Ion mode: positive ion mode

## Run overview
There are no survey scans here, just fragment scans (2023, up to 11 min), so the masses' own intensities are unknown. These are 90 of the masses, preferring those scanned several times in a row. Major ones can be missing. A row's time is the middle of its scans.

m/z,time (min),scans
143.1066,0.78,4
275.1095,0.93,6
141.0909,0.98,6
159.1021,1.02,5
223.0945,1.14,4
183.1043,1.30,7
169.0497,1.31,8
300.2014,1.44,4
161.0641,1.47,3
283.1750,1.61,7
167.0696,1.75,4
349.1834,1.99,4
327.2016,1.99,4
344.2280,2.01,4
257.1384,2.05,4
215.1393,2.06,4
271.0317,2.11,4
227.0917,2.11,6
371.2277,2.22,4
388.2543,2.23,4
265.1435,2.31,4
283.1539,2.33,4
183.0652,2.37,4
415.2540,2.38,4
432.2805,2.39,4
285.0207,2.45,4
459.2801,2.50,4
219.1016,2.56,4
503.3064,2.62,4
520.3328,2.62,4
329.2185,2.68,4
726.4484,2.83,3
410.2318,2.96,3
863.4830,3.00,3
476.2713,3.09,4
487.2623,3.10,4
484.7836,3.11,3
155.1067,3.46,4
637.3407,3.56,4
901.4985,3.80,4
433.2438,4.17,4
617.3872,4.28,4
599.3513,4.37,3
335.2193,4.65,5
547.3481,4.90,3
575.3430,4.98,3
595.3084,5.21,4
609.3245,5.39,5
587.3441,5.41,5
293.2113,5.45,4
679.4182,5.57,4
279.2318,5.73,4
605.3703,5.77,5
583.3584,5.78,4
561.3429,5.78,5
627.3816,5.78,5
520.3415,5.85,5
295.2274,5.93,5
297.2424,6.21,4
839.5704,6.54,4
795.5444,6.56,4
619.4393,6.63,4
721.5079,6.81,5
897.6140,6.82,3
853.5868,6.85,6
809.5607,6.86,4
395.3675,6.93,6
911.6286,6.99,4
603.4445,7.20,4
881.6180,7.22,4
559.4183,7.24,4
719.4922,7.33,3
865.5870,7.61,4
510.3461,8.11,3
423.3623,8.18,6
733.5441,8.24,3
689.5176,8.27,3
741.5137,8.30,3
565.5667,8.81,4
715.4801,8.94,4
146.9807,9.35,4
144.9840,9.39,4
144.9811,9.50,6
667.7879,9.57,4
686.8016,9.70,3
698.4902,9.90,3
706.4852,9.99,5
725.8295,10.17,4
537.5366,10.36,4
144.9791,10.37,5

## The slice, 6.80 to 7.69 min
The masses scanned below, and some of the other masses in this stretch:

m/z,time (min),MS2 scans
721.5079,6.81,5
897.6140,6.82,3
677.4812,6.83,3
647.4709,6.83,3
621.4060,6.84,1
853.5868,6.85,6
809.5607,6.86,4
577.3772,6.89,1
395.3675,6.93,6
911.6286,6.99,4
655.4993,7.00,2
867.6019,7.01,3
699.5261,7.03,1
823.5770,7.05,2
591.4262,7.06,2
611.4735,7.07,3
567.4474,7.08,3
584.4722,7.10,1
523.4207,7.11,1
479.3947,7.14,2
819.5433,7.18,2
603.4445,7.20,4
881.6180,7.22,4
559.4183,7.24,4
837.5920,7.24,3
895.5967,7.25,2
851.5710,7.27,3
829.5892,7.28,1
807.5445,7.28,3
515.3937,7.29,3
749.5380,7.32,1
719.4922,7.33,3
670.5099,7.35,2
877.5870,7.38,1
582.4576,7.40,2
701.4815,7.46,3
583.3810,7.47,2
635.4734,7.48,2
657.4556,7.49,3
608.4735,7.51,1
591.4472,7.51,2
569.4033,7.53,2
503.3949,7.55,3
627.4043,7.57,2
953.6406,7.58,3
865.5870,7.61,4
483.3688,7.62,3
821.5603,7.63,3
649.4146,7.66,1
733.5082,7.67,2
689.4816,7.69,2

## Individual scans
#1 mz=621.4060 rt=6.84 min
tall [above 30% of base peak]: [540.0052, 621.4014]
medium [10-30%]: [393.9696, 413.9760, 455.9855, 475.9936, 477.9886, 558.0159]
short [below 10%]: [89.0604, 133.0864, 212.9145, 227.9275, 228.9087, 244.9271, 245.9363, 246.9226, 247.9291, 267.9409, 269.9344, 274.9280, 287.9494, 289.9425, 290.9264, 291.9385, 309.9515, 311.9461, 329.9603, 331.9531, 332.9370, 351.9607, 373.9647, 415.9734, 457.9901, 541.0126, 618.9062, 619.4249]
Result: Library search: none. Formula: undetermined. Small ions: 133.0864 C6H13O3+.

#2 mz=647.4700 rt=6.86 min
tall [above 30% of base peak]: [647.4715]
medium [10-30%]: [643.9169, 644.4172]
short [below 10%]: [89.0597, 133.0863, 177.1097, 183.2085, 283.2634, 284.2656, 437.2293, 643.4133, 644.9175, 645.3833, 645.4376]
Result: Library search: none. Formula: undetermined. Small ions: 133.0863 C6H13O3+, 89.0597 C4H9O2+.

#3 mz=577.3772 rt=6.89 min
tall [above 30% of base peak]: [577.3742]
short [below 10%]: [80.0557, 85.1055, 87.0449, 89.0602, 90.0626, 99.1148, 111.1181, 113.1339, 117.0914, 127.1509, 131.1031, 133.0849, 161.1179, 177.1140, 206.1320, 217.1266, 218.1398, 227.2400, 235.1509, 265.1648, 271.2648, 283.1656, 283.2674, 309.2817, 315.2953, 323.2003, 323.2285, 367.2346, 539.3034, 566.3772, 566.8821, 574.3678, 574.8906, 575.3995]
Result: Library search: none. Formula: undetermined. Small ions: 117.0914 C6H13O2+, 89.0602 C4H9O2+.

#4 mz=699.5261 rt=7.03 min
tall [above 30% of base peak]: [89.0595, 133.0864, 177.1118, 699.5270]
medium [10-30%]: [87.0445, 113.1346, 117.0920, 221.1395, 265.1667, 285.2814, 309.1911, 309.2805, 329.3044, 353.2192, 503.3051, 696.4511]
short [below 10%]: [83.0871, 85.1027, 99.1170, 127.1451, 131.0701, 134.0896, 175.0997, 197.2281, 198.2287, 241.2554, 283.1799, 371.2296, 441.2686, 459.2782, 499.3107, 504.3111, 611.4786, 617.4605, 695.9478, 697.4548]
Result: Ion C36H75O12+, likely [M+H]+ of C36H74O12; structure open. Estimated probability 0.93. Likely class: Organooxygen compounds.
Annotated peaks: m/z 87.0445 C4H7O2+ | m/z 89.0595 C4H9O2+ | m/z 99.1170 C7H15+ | m/z 131.0701 C6H11O3+ | m/z 133.0864 C6H13O3+ | m/z 177.1118 C8H17O4+ | m/z 309.1911 C14H29O7+ | m/z 329.3044 C20H41O3+ | m/z 441.2686 C20H41O10+ | m/z 459.2782 C20H43O11+ | m/z 499.3107 C23H47O11+ | m/z 503.3051 C22H47O12+ | m/z 617.4605 C34H65O9+ | m/z 699.5270 precursor
Possible structures for C36H74O12 [M+H]+ (probability): 47% CCCCCCCCCCCCCCOCCOCCOCCOCCOCCOCCOCCOCCOCCOCCOCCO | 53% none of these

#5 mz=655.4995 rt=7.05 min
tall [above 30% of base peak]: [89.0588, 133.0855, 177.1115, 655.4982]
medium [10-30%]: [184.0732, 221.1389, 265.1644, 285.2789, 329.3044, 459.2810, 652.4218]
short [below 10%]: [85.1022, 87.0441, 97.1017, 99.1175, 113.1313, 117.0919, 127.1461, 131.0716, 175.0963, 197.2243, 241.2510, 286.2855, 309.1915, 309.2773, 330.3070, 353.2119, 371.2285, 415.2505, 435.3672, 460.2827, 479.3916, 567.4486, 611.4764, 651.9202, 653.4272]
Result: Ion C34H71O11+, likely [M+H]+ of C34H70O11; structure open. Estimated probability 0.96. Likely class: Organooxygen compounds.
Annotated peaks: m/z 87.0441 C4H7O2+ | m/z 89.0588 C4H9O2+ | m/z 97.1017 C7H13+ | m/z 99.1175 C7H15+ | m/z 117.0919 C6H13O2+ | m/z 133.0855 C6H13O3+ | m/z 175.0963 C8H15O4+ | m/z 177.1115 C8H17O4+ | m/z 221.1389 C10H21O5+ | m/z 265.1644 C12H25O6+ | m/z 285.2789 C18H37O2+ | m/z 309.1915 C14H29O7+ | m/z 309.2773 C20H37O2+ | m/z 329.3044 C20H41O3+ | m/z 371.2285 C16H35O9+ | m/z 435.3672 C24H51O6+ | m/z 459.2810 C20H43O11+ | m/z 479.3916 C26H55O7+ | m/z 567.4486 C30H63O9+ loss of C4H8O2 | m/z 655.4982 precursor
Possible structures for C34H70O11 [M+H]+ (probability): 47% CCCCCCCCCCCCCCOCCOCCOCCOCCOCCOCCOCCOCCOCCOCCO | 53% none of these

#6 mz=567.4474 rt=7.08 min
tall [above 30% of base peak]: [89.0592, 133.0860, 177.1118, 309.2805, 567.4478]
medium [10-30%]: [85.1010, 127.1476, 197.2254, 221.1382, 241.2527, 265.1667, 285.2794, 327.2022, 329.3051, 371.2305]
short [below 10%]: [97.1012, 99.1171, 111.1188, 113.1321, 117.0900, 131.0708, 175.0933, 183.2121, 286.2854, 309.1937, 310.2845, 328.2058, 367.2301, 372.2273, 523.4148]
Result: Ion C30H63O9+, likely [M+H]+ of C30H62O9; structure open. Estimated probability 0.94. Likely class: Organooxygen compounds.
Annotated peaks: m/z 85.1010 C6H13+ | m/z 89.0592 C4H9O2+ | m/z 97.1012 C7H13+ | m/z 99.1171 C7H15+ | m/z 113.1321 C8H17+ | m/z 117.0900 C6H13O2+ | m/z 127.1476 C9H19+ | m/z 131.0708 C6H11O3+ | m/z 133.0860 C6H13O3+ | m/z 177.1118 C8H17O4+ | m/z 197.2254 C14H29+ | m/z 221.1382 C10H21O5+ | m/z 241.2527 C16H33O+ | m/z 285.2794 C18H37O2+ | m/z 327.2022 C14H31O8+ | m/z 329.3051 C20H41O3+ | m/z 567.4478 precursor
Possible structures for C30H62O9 [M+H]+ (probability): 49% CCCCCCCCCCCCCCOCCOCCOCCOCCOCCOCCOCCOCCO | 51% none of these

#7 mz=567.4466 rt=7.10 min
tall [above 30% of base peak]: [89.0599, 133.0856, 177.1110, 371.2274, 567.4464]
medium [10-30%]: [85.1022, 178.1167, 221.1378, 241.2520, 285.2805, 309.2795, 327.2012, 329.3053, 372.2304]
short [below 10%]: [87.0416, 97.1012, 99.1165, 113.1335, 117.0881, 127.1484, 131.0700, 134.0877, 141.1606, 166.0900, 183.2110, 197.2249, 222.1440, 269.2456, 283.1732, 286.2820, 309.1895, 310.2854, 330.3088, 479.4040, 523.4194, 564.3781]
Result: Ion C30H63O9+, likely [M+H]+ of C30H62O9; structure open. Estimated probability 0.95. Likely class: Organooxygen compounds.
Annotated peaks: m/z 89.0599 C4H9O2+ | m/z 97.1012 C7H13+ | m/z 99.1165 C7H15+ | m/z 127.1484 C9H19+ | m/z 131.0700 C6H11O3+ | m/z 133.0856 C6H13O3+ | m/z 183.2110 C13H27+ | m/z 221.1378 C10H21O5+ | m/z 241.2520 C16H33O+ | m/z 309.1895 C14H29O7+ | m/z 309.2795 C20H37O2+ | m/z 327.2012 C14H31O8+ | m/z 329.3053 C20H41O3+ | m/z 371.2274 C16H35O9+ | m/z 523.4194 C28H59O8+ loss of C2H4O | m/z 567.4464 precursor
Possible structures for C30H62O9 [M+H]+ (probability): 49% CCCCCCCCCCCCCCOCCOCCOCCOCCOCCOCCOCCOCCO | 51% none of these

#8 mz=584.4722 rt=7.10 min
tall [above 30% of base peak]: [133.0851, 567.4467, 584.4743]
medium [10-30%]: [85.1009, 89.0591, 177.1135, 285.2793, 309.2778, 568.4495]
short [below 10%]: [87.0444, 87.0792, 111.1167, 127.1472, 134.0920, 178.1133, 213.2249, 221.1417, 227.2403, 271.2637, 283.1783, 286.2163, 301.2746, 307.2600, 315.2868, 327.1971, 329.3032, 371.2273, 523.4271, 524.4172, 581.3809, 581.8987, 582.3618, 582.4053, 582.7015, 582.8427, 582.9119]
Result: Appears at about the same time as scan 6, and the two masses fit one molecule, C30H62O9, as [M+H]+ there and [M+NH4]+ here. So this ion is probably C30H66NO9+.
Annotated peaks: m/z 85.1009 C6H13+ | m/z 87.0444 C4H7O2+ | m/z 89.0591 C4H9O2+ | m/z 111.1167 C8H15+ | m/z 127.1472 C9H19+ | m/z 133.0851 C6H13O3+ | m/z 221.1417 C13H19NO2+• | m/z 271.2637 C17H35O2+ | m/z 283.1783 C15H25NO4+• | m/z 285.2793 C18H37O2+ | m/z 286.2163 C19H28NO+ | m/z 301.2746 C18H37O3+ | m/z 309.2778 C20H37O2+ | m/z 371.2273 C16H35O9+ | m/z 524.4172 C27H58NO8+ loss of C3H8O | m/z 567.4467 C30H63O9+ loss of NH3 | m/z 584.4743 precursor
Possible structures for C30H62O9 [M+NH4]+ (probability): 51% CCCCCCCCCCCCCCOCCOCCOCCOCCOCCOCCOCCOCCO | 49% none of these

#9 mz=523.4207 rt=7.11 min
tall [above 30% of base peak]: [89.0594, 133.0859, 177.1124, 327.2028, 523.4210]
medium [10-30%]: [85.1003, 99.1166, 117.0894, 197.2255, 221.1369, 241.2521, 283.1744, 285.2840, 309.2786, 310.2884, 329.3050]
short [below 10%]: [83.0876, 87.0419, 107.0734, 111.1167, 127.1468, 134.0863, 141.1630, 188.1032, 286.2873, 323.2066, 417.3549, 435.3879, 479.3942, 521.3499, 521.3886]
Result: Ion C28H59O8+, likely [M+H]+ of C28H58O8; structure open. Estimated probability 0.94. Likely class: Organooxygen compounds.
Annotated peaks: m/z 85.1003 C6H13+ | m/z 99.1166 C7H15+ | m/z 111.1167 C8H15+ | m/z 141.1630 C10H21+ | m/z 197.2255 C14H29+ | m/z 241.2521 C16H33O+ | m/z 283.1744 C12H27O7+ | m/z 323.2066 C15H31O7+ | m/z 329.3050 C20H41O3+ | m/z 479.3942 C26H55O7+ loss of C2H4O | m/z 523.4210 precursor
Possible structures for C28H58O8 [M+H]+ (probability): 45% CCCCCCCCCCCCCCOCCOCCOCCOCCOCCOCCOCCO | 55% none of these

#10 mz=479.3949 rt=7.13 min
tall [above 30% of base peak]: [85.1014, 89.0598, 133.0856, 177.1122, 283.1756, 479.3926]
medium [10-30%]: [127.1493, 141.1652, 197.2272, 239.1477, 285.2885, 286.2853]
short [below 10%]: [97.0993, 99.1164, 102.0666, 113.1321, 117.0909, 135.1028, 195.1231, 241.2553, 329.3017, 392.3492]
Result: Ion C26H55O7+, likely [M+H]+ of C26H54O7; structure open. Estimated probability 0.95. Likely class: Organooxygen compounds.
Annotated peaks: m/z 85.1014 C6H13+ | m/z 99.1164 C7H15+ | m/z 113.1321 C8H17+ | m/z 117.0909 C6H13O2+ | m/z 195.1231 C8H19O5+ | m/z 197.2272 C14H29+ | m/z 239.1477 C10H23O6+ | m/z 283.1756 C12H27O7+ | m/z 479.3926 precursor
Possible structures for C26H54O7 [M+H]+ (probability): 47% 3,6,9,12,15,18-Hexaoxadotriacontan-1-ol, CCCCCCCCCCCCCCOCCOCCOCCOCCOCCOCCO | 53% none of these

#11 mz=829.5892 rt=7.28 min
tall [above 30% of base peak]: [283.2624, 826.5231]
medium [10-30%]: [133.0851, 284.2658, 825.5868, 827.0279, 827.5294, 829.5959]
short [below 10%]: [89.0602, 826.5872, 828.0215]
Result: Best ion formula, uncertain: C42H85O15+. Another ion of the same compound would help confirm this. Much of the strong signal is not assigned to this ion.

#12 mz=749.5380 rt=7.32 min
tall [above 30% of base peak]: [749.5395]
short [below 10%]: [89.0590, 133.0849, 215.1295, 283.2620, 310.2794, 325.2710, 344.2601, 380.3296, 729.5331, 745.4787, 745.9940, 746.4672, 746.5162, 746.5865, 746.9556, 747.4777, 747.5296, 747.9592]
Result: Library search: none. Formula: undetermined. Mass differences fit HF to 729.5331. Small ions: 89.0590 C4H9O2+.

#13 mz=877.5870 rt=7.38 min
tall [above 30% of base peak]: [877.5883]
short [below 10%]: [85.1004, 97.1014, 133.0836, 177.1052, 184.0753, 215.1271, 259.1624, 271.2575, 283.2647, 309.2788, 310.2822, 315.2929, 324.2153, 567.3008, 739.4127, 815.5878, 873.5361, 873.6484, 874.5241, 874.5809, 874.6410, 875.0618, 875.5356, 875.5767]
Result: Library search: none. Formula: undetermined. Small ions: 97.1014 C7H13+, 85.1004 C6H13+.

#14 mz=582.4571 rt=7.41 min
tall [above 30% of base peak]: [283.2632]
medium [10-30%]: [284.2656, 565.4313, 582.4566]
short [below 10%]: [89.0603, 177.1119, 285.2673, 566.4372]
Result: Likely CCCCCCCCCCCCCCCC(=O)OCCOCCOCCOCCOCCOCCOCCO or a close isomer (C30H60O9, [M+NH4]+). Estimated probability 0.74. Likely class: Fatty Acyls.
Annotated peaks: m/z 89.0603 C4H9O2+ | m/z 177.1119 C8H17O4+ | m/z 283.2632 C18H35O2+ | m/z 565.4313 C30H61O9+ loss of NH3 | m/z 582.4566 precursor

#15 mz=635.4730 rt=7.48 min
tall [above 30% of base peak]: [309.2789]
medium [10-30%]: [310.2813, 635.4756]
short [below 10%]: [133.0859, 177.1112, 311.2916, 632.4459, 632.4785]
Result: Tentatively CCCCCCCCC=CCCCCCCCC(=O)OCCOCCOCCOCCOCCOCCOCCOCCO or a related isomer (C34H66O10, [M+H]+). Estimated probability 0.54.
Annotated peaks: m/z 309.2789 C20H37O2+ | m/z 635.4756 precursor

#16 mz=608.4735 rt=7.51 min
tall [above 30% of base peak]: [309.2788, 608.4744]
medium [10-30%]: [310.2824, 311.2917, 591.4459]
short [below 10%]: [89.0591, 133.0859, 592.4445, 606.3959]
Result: Ion C32H66NO9+, likely [M+NH4]+ of C32H62O9; structure open. Estimated probability 0.94. Likely class: Fatty Acyls.
Annotated peaks: m/z 309.2788 C20H37O2+ | m/z 591.4459 C32H63O9+ loss of NH3 | m/z 608.4744 precursor
Possible structures for C32H62O9 [M+NH4]+ (probability): 17% CCCCCCCCC=CCCCCCCCC(=O)OCCOCCOCCOCCOCCOCCOCCO (in silico) | 83% none of these

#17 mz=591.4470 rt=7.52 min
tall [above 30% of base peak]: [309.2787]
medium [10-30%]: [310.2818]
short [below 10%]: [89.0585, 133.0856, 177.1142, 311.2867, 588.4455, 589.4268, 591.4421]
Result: Elutes with scan 16, and together they fit one molecule, C32H62O9, as [M+NH4]+ there and [M+H]+ here. So this ion is probably C32H63O9+.
Annotated peaks: m/z 309.2787 C20H37O2+ | m/z 591.4421 precursor
Possible structures for C32H62O9 [M+H]+ (probability): 18% CCCCCCCCC=CCCCCCCCC(=O)OCCOCCOCCOCCOCCOCCOCCO (in silico) | 82% none of these

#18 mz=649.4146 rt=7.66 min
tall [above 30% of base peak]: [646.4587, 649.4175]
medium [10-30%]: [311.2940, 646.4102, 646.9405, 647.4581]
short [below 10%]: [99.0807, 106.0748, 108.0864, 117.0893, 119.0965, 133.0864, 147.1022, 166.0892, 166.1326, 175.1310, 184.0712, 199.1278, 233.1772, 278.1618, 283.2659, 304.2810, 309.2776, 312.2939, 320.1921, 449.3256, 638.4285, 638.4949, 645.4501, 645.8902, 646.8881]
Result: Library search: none. Formula: undetermined. Small ions: 133.0864 C6H13O3+, 99.0807 C6H11O+.

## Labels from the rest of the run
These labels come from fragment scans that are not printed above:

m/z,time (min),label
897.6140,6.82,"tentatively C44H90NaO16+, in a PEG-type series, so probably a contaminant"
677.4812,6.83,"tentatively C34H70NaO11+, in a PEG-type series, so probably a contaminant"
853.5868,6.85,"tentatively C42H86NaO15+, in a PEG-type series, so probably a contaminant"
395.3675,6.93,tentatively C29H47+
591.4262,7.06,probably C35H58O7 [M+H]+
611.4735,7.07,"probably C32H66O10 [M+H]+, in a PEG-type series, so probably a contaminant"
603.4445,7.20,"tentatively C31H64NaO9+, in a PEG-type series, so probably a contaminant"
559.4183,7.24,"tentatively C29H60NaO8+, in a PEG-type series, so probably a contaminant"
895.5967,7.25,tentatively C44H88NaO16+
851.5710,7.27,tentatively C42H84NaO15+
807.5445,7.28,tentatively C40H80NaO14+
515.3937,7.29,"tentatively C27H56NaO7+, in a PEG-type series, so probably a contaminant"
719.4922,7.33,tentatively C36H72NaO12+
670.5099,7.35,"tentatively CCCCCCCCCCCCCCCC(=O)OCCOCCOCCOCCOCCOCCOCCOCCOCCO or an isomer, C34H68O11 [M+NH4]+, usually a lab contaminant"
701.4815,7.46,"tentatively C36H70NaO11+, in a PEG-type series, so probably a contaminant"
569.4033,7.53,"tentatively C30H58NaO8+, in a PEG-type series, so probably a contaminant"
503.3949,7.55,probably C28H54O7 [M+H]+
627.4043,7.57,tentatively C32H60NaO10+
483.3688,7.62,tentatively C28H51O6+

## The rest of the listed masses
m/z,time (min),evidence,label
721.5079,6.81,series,"likely an ethoxylated polymer, one of a series with steps of C2H4O"
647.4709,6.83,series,"likely an ethoxylated polymer, one of a series with steps of C2H4O"
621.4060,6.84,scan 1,no label
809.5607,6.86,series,"likely an ethoxylated polymer, one of a series with steps of C2H4O"
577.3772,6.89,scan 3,no label
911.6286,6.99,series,"likely an ethoxylated polymer, one of a series with steps of C2H4O"
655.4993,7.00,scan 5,"probably C34H70O11 [M+H]+, in a PEG-type series, so probably a contaminant"
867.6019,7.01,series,"likely an ethoxylated polymer, one of a series with steps of C2H4O"
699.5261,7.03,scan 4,"probably C36H74O12 [M+H]+, in a PEG-type series, so probably a contaminant"
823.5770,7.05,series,"likely an ethoxylated polymer, one of a series with steps of C2H4O"
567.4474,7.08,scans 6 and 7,"probably C30H62O9 [M+H]+, in a PEG-type series, so probably a contaminant"
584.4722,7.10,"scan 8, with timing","probably [M+NH4]+ of the molecule that gives 567.4474 (C30H62O9), in a PEG-type series, so probably a contaminant"
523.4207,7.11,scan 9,"probably C28H58O8 [M+H]+, in a PEG-type series, so probably a contaminant"
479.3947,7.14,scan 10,"probably C26H54O7 [M+H]+, in a PEG-type series, so probably a contaminant"
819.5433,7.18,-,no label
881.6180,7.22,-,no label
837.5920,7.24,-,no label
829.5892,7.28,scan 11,tentatively C42H85O15+ (the spectrum may be mixed)
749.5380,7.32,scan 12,no label
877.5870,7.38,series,"likely an ethoxylated polymer, one of a series with steps of C2H4O"
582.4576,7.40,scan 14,"likely CCCCCCCCCCCCCCCC(=O)OCCOCCOCCOCCOCCOCCOCCO or an isomer, C30H60O9 [M+NH4]+, usually a lab contaminant"
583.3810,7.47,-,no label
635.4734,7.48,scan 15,"tentatively CCCCCCCCC=CCCCCCCCC(=O)OCCOCCOCCOCCOCCOCCOCCOCCO or an isomer, C34H66O10 [M+H]+, usually a lab contaminant"
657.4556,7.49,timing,"probably [M+Na]+ of the molecule that gives 635.4734 (C34H66O10), usually a lab contaminant"
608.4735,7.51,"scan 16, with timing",probably [M+NH4]+ of the molecule that gives 591.4472 (C32H62O9)
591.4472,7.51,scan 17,probably C32H62O9 [M+H]+
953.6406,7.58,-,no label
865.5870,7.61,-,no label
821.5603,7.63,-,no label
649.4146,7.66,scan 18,no label
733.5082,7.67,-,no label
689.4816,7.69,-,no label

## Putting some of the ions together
- At 7.08 min, 2 masses probably come from one molecule, C30H62O9, in a PEG-type series, so probably a contaminant: 567.4474 [M+H]+ and 584.4722 [M+NH4]+.
- At 7.48 min, 2 masses probably come from one molecule, tentatively CCCCCCCCC=CCCCCCCCC(=O)OCCOCCOCCOCCOCCOCCOCCOCCO or an isomer (C34H66O10), usually a lab contaminant: 635.4734 [M+H]+ and 657.4556 [M+Na]+.
- At 7.51 min, 2 masses probably come from one molecule, C32H62O9: 591.4472 [M+H]+ and 608.4735 [M+NH4]+.